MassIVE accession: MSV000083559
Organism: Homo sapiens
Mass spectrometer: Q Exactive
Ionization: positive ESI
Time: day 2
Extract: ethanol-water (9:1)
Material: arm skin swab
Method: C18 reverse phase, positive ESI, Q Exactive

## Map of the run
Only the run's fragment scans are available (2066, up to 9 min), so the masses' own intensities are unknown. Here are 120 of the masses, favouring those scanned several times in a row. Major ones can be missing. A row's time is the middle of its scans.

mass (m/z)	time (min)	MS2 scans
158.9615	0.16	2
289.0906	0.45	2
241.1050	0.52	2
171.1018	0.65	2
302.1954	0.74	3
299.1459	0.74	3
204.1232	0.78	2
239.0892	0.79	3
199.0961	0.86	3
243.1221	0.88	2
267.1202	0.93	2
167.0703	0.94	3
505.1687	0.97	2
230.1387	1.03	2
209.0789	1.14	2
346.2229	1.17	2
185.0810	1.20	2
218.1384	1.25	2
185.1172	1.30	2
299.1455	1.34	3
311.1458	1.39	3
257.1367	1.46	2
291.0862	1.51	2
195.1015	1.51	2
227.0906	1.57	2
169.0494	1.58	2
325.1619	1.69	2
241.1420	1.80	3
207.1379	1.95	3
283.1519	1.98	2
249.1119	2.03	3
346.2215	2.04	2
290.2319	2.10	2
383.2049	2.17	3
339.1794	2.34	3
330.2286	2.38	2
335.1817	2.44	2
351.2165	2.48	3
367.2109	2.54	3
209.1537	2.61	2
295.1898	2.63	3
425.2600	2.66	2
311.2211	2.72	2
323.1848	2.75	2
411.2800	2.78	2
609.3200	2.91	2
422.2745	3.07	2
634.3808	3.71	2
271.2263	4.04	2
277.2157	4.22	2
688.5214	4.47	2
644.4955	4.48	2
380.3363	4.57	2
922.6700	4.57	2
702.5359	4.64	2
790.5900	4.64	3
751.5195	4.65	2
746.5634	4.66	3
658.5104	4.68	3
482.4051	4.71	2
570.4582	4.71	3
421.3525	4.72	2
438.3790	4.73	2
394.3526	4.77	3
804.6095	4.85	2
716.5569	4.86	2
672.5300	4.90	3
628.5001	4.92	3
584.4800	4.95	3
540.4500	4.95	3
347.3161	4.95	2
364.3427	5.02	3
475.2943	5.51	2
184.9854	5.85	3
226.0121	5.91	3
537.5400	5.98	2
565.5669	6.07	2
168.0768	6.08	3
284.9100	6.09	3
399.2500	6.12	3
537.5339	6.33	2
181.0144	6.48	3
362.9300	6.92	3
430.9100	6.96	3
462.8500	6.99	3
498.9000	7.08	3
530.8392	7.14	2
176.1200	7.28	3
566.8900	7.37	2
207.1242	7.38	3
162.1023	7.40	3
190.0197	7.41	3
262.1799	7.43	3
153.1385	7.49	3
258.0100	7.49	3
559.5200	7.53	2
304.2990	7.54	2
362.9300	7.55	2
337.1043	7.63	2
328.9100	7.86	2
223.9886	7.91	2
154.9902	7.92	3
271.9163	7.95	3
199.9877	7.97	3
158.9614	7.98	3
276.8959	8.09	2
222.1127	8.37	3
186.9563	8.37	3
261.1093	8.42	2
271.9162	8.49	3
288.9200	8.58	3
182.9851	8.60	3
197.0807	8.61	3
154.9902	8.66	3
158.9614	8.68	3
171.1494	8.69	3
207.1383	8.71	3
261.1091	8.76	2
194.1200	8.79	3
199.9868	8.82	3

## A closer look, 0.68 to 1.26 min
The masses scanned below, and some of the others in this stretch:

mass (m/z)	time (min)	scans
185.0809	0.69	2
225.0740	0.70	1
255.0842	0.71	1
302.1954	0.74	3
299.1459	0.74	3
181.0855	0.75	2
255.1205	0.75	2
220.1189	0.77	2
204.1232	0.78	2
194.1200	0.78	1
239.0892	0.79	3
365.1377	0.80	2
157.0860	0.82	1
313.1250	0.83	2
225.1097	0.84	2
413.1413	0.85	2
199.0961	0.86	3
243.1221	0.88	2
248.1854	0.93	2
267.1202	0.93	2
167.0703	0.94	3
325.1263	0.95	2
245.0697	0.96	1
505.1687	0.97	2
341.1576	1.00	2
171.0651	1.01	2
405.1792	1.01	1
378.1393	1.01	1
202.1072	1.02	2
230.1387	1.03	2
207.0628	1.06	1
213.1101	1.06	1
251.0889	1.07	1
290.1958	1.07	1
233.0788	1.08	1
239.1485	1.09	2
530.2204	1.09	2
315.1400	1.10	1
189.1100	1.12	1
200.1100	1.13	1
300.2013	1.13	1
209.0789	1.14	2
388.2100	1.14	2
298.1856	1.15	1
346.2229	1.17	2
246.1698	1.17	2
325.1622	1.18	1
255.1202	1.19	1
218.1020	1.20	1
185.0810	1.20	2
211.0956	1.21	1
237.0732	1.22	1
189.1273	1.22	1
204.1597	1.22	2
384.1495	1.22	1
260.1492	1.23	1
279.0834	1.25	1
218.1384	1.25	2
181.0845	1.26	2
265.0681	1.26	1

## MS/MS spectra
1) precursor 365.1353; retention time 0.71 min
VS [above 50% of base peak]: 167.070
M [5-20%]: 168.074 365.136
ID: Tentative composition C20H22NaO5+. Another ion of the same compound would help confirm this. Estimated probability 0.85.
Assigned peaks:
  365.136 C20H22NaO5+ (precursor)
  167.070 C9H11O3+

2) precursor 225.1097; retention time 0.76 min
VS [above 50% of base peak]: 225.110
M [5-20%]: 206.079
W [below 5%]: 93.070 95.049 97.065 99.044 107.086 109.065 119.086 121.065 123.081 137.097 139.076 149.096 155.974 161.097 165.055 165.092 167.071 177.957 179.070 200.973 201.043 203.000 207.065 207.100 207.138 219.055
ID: Ion C10H18NaO4+, likely [M+Na]+ of C10H18O4; structure open.

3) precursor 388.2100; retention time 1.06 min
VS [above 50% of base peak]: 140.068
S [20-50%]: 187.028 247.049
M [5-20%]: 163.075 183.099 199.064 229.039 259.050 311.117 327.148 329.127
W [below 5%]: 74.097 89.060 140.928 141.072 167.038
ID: Tentative composition C22H30NO5+. This scan alone may not settle the call.

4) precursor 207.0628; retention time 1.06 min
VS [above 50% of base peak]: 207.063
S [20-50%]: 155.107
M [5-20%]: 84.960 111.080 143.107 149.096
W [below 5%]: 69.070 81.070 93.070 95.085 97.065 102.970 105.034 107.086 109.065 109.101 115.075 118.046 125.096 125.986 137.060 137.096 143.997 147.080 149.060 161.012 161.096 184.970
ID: The ion is C9H12NaO4+. Another ion of the same compound would help confirm this.

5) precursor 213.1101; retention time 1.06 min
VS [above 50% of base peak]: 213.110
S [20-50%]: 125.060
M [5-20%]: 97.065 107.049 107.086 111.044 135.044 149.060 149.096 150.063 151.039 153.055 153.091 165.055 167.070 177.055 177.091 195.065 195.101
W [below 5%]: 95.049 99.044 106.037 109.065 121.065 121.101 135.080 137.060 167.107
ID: Tentative composition C9H18NaO4+. This spectrum alone may not be enough to confirm it.

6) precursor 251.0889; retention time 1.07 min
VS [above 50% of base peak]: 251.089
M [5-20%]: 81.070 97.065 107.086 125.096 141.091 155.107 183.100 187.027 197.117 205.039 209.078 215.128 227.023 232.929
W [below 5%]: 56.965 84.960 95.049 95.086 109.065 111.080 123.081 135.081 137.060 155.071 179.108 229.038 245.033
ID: Ion C11H16NaO5+, likely [M+Na]+ of C11H16O5; structure open. This scan alone may not settle the call. Estimated probability 0.73.
Assigned peaks:
  251.089 C11H16NaO5+ (precursor)
  209.078 C9H14NaO4+
  155.107 C9H15O2+
  155.071 C8H11O3+
  141.091 C8H13O2+
  137.060 C8H9O2+
  111.080 C7H11O+
  109.065 C7H9O+
  107.086 C8H11+
  97.065 C6H9O+
  95.086 C7H11+
  95.049 C6H7O+
  81.070 C6H9+

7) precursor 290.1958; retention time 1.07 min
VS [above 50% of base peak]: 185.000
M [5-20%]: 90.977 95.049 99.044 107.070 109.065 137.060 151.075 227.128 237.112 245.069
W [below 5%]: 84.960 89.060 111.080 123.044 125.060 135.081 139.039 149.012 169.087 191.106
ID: The ion is C14H28NO5+. This scan alone may not settle the call. Some main peaks are unassigned, so the spectrum may be mixed.

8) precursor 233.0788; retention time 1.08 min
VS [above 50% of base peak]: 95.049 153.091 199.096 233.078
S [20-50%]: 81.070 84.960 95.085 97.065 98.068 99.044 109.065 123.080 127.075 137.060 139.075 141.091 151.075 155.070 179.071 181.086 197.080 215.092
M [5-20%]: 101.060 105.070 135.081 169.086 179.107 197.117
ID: Tentative composition C11H14NaO4+. This scan alone may not settle the call. Estimated probability 0.85.
Assigned peaks:
  233.078 C11H14NaO4+ (precursor)
  197.080 C10H13O4+
  181.086 C10H13O3+
  179.071 C10H11O3+
  169.086 C9H13O3+
  155.070 C8H11O3+
  153.091 C9H13O2+
  151.075 C9H11O2+
  141.091 C8H13O2+
  139.075 C8H11O2+
  137.060 C8H9O2+
  127.075 C7H11O2+
  109.065 C7H9O+
  105.070 C8H9+
  101.060 C5H9O2+
  99.044 C5H7O2+
  97.065 C6H9O+
  95.085 C7H11+
  95.049 C6H7O+
  81.070 C6H9+

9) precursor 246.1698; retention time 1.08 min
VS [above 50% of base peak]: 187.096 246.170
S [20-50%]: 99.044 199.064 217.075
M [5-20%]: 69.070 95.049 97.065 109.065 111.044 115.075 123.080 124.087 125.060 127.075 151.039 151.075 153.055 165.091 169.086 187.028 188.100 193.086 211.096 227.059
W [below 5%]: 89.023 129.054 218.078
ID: Ion C12H24NO4+, likely [M]+ of C12H24NO4; structure open. Estimated probability 0.78.
Assigned peaks:
  246.170 C12H24NO4+ (precursor)
  187.096 C9H15O4+
  169.086 C9H13O3+
  165.091 C10H13O2+
  151.075 C9H11O2+
  129.054 C6H9O3+
  127.075 C7H11O2+
  125.060 C7H9O2+
  115.075 C6H11O2+
  111.044 C6H7O2+
  109.065 C7H9O+
  99.044 C5H7O2+
  97.065 C6H9O+
  95.049 C6H7O+
  89.023 C3H5O3+
  69.070 C5H9+
Ranked candidates for C12H24NO4 [M]+:
  2-(6-carboxyhexanoyloxy)ethyl-trimethylazanium, C[N+](C)(C)CCOC(=O)CCCCCC(=O)O (in silico) (0.12)
  other (0.88)

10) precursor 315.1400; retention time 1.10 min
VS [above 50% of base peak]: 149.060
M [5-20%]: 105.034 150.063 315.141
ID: Formula candidates: C10H23N2O9+ 0.11. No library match.

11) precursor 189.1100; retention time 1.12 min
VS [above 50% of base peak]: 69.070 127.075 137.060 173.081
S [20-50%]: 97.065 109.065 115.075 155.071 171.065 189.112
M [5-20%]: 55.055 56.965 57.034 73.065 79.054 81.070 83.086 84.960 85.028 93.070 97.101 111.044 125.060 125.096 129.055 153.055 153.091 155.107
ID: No formula scored well. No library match.

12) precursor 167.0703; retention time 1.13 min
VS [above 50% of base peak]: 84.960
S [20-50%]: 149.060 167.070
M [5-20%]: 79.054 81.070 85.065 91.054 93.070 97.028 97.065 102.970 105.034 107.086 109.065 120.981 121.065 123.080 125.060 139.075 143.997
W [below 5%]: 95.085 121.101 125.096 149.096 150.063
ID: Ion C9H11O3+, likely [M+H]+ of C9H10O3; structure open.

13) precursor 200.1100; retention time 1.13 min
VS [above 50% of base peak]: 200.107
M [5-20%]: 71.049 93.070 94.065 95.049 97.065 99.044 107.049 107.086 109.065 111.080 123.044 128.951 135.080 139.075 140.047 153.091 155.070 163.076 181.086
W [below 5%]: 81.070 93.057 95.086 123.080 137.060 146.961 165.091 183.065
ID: Small ions: 107.086 C8H11+, 95.086 C7H11+, 94.065 C6H8N+, 93.070 C7H9+, 81.070 C6H9+, 71.049 C4H7O+. No formula scored well. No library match.

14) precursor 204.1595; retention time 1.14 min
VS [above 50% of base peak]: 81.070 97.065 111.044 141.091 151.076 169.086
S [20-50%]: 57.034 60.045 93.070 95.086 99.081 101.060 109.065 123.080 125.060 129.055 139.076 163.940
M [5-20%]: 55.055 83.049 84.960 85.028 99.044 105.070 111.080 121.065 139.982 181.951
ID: Tentative composition C10H22NO3+. Estimated probability 0.59.
Assigned peaks:
  141.091 C8H13O2+
  111.080 C7H11O+
  111.044 C6H7O2+
  109.065 C7H9O+
  105.070 C8H9+
  101.060 C5H9O2+
  99.081 C6H11O+
  99.044 C5H7O2+
  97.065 C6H9O+
  95.086 C7H11+
  93.070 C7H9+
  85.028 C4H5O2+
  83.049 C5H7O+
  81.070 C6H9+
  57.034 C3H5O+
  55.055 C4H7+

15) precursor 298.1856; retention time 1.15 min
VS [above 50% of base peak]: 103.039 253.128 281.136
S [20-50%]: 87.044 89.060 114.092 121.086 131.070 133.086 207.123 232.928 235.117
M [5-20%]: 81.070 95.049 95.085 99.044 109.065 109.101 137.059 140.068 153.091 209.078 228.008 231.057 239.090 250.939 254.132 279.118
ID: The ion is C12H28NO7+. This scan alone may not settle the call. Estimated probability 0.92.
Assigned peaks:
  253.128 C10H21O7+
  235.117 C10H19O6+
  207.123 C9H19O5+
  153.091 C9H13O2+
  137.059 C8H9O2+
  133.086 C6H13O3+
  131.070 C6H11O3+
  109.101 C8H13+
  109.065 C7H9O+
  103.039 C4H7O3+
  99.044 C5H7O2+
  95.085 C7H11+
  95.049 C6H7O+
  89.060 C4H9O2+
  87.044 C4H7O2+
  81.070 C6H9+

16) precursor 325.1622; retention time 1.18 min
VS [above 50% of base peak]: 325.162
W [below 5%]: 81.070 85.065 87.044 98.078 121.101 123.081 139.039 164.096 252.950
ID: Tentative composition C15H26NaO6+. Estimated probability 0.52.
Assigned peaks:
  325.162 C15H26NaO6+ (precursor)
  139.039 C7H7O3+
  87.044 C4H7O2+
  85.065 C5H9O+
  81.070 C6H9+
Ranked candidates for C15H26O6 [M+Na]+:
  2,2-bis(propanoyloxymethyl)butyl propanoate, CCC(=O)OCC(CC)(COC(=O)CC)COC(=O)CC (0.11)
  other (0.89)

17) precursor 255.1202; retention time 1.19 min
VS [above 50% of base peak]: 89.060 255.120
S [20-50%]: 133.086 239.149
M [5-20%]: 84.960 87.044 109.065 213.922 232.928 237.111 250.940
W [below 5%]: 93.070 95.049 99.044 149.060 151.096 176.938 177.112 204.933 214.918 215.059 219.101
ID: Ion C11H20NaO5+, likely [M+Na]+ of C11H20O5; structure open. This scan alone may not settle the call. Estimated probability 0.75.
Assigned peaks:
  255.120 C11H20NaO5+ (precursor)
  237.111 C11H18NaO4+
  177.112 C8H17O4+
  151.096 C6H15O4+
  149.060 C9H9O2+
  133.086 C6H13O3+
  109.065 C7H9O+
  99.044 C5H7O2+
  95.049 C6H7O+
  93.070 C7H9+
  89.060 C4H9O2+
  87.044 C4H7O2+

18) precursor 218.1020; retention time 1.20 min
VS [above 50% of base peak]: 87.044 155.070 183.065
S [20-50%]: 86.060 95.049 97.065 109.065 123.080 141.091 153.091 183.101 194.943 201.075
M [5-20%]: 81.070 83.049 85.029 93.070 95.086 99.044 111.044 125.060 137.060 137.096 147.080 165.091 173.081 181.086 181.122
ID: Tentative composition C9H16NO5+. Estimated probability 0.79.
Assigned peaks:
  201.075 C9H13O5+
  183.065 C9H11O4+
  173.081 C8H13O4+
  155.070 C8H11O3+
  141.091 C8H13O2+
  137.060 C8H9O2+
  125.060 C7H9O2+
  111.044 C6H7O2+
  109.065 C7H9O+
  99.044 C5H7O2+
  97.065 C6H9O+
  95.086 C7H11+
  95.049 C6H7O+
  93.070 C7H9+
  87.044 C4H7O2+
  85.029 C4H5O2+
  83.049 C5H7O+
  81.070 C6H9+

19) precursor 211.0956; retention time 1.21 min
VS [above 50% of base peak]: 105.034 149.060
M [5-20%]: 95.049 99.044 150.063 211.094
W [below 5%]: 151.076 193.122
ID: [M+H]+ of C11H14O4; a weak lead is 2-(2-Hydroxyethoxy)ethyl benzoate, O=C(OCCOCCO)c1ccccc1 or something close to it. Estimated probability 0.52.
Assigned peaks:
  211.094 C11H15O4+ (precursor)
  151.076 C9H11O2+
  149.060 C9H9O2+
  105.034 C7H5O+
  99.044 C5H7O2+
  95.049 C6H7O+
Ranked candidates for C11H14O4 [M+H]+:
  2-(2-Hydroxyethoxy)ethyl benzoate, O=C(OCCOCCO)c1ccccc1 (0.21)
  other (0.79)

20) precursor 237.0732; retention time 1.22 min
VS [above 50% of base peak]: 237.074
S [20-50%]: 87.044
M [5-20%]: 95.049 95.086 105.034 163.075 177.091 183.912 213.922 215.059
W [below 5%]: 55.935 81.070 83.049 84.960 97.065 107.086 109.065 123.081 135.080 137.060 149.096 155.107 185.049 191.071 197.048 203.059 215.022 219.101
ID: Ion C10H14NaO5+, likely [M+Na]+ of C10H14O5; structure open. Estimated probability 0.75.
Assigned peaks:
  237.074 C10H14NaO5+ (precursor)
  163.075 C10H11O2+
  137.060 C8H9O2+
  109.065 C7H9O+
  107.086 C8H11+
  105.034 C7H5O+
  97.065 C6H9O+
  95.086 C7H11+
  95.049 C6H7O+
  87.044 C4H7O2+
  83.049 C5H7O+
  81.070 C6H9+

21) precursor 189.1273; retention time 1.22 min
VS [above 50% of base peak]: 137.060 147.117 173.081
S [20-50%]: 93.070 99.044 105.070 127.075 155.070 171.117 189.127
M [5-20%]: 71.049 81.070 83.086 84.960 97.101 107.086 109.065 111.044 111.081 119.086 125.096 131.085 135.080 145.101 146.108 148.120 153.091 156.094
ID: Tentative composition C13H17O+. Estimated probability 0.78.
Assigned peaks:
  189.127 C13H17O+ (precursor)
  171.117 C13H15+
  156.094 C12H12+•
  147.117 C11H15+
  145.101 C11H13+
  131.085 C10H11+
  119.086 C9H11+
  111.081 C7H11O+
  109.065 C7H9O+
  107.086 C8H11+
  105.070 C8H9+
  97.101 C7H13+
  93.070 C7H9+
  83.086 C6H11+
  81.070 C6H9+
  71.049 C4H7O+

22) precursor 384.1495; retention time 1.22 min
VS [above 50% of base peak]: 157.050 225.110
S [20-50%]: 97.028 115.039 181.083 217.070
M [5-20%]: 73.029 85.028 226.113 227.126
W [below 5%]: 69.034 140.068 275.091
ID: Ion C14H26NO11+, likely [M+NH4]+ of C14H22O11; structure open. This scan alone may not settle the call. Estimated probability 0.83.
Assigned peaks:
  217.070 C9H13O6+
  157.050 C7H9O4+
  115.039 C5H7O3+
  97.028 C5H5O2+
  85.028 C4H5O2+
  73.029 C3H5O2+
  69.034 C4H5O+

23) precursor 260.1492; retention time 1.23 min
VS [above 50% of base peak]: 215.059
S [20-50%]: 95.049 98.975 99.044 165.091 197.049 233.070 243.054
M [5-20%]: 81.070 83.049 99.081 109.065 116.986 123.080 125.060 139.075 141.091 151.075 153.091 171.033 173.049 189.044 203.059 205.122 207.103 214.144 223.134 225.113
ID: Tentative composition C12H22NO5+. This scan alone may not settle the call. Some main peaks are unassigned, so the spectrum may be mixed.

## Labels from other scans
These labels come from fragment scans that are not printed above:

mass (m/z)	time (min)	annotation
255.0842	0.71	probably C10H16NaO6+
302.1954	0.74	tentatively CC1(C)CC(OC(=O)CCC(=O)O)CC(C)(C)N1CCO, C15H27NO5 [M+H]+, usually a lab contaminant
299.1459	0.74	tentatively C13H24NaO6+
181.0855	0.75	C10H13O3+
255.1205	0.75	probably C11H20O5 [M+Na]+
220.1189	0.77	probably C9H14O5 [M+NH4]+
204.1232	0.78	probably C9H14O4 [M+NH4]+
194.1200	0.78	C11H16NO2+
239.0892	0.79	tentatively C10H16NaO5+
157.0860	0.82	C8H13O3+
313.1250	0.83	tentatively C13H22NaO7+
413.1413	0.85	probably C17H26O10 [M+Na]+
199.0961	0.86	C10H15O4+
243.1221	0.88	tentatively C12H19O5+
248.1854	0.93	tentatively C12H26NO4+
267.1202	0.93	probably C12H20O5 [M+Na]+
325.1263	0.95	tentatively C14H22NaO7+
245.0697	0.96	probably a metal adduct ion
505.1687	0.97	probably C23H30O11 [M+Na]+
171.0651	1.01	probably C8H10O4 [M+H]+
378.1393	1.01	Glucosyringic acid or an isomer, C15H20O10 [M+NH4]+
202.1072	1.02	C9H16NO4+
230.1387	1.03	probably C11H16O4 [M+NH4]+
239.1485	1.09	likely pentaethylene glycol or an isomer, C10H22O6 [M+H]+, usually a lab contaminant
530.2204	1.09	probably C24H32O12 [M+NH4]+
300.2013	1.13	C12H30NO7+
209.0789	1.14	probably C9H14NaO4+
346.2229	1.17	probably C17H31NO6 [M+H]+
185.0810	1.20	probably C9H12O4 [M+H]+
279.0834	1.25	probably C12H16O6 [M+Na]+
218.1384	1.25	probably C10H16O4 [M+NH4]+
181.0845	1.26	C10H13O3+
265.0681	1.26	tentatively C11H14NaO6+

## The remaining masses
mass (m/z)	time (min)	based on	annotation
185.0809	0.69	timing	probably [M+H-H2O]+ of the molecule that gives 220.1189 (C9H14O5)
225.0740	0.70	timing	probably [M+Na]+ of the molecule that gives 220.1189 (C9H14O5)
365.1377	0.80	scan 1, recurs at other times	tentatively C20H22NaO5+ (perhaps background, or a peak's tail)
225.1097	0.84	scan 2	probably C10H18O4 [M+Na]+
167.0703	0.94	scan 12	probably C9H10O3 [M+H]+
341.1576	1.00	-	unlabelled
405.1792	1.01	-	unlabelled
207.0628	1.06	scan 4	probably C9H12NaO4+
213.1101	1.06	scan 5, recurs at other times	tentatively C9H18NaO4+ (perhaps background, or a peak's tail)
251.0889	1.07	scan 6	probably C11H16O5 [M+Na]+
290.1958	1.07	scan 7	probably C14H28NO5+ (the spectrum may be mixed)
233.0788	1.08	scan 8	tentatively C11H14NaO4+
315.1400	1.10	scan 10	unlabelled
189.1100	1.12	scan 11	unlabelled
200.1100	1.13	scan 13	unlabelled
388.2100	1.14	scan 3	tentatively C22H30NO5+
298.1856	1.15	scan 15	probably C12H28NO7+
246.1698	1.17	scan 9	probably C12H24NO4 [M]+
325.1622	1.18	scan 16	tentatively C15H26NaO6+
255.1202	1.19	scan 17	probably C11H20O5 [M+Na]+
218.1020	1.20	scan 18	tentatively C9H16NO5+
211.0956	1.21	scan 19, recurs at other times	tentatively 2-(2-Hydroxyethoxy)ethyl benzoate or an isomer, C11H14O4 [M+H]+, usually a lab contaminant (perhaps background, or a peak's tail)
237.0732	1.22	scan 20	probably C10H14O5 [M+Na]+
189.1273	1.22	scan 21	tentatively C13H17O+
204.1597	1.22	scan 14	tentatively C10H22NO3+
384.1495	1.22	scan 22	probably C14H22O11 [M+NH4]+
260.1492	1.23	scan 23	tentatively C12H22NO5+ (the spectrum may be mixed)

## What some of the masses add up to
- At 0.77 min, 3 masses probably come from one molecule, C9H14O5: 220.1189 [M+NH4]+, 225.0740 [M+Na]+ and 185.0809 [M+H-H2O]+.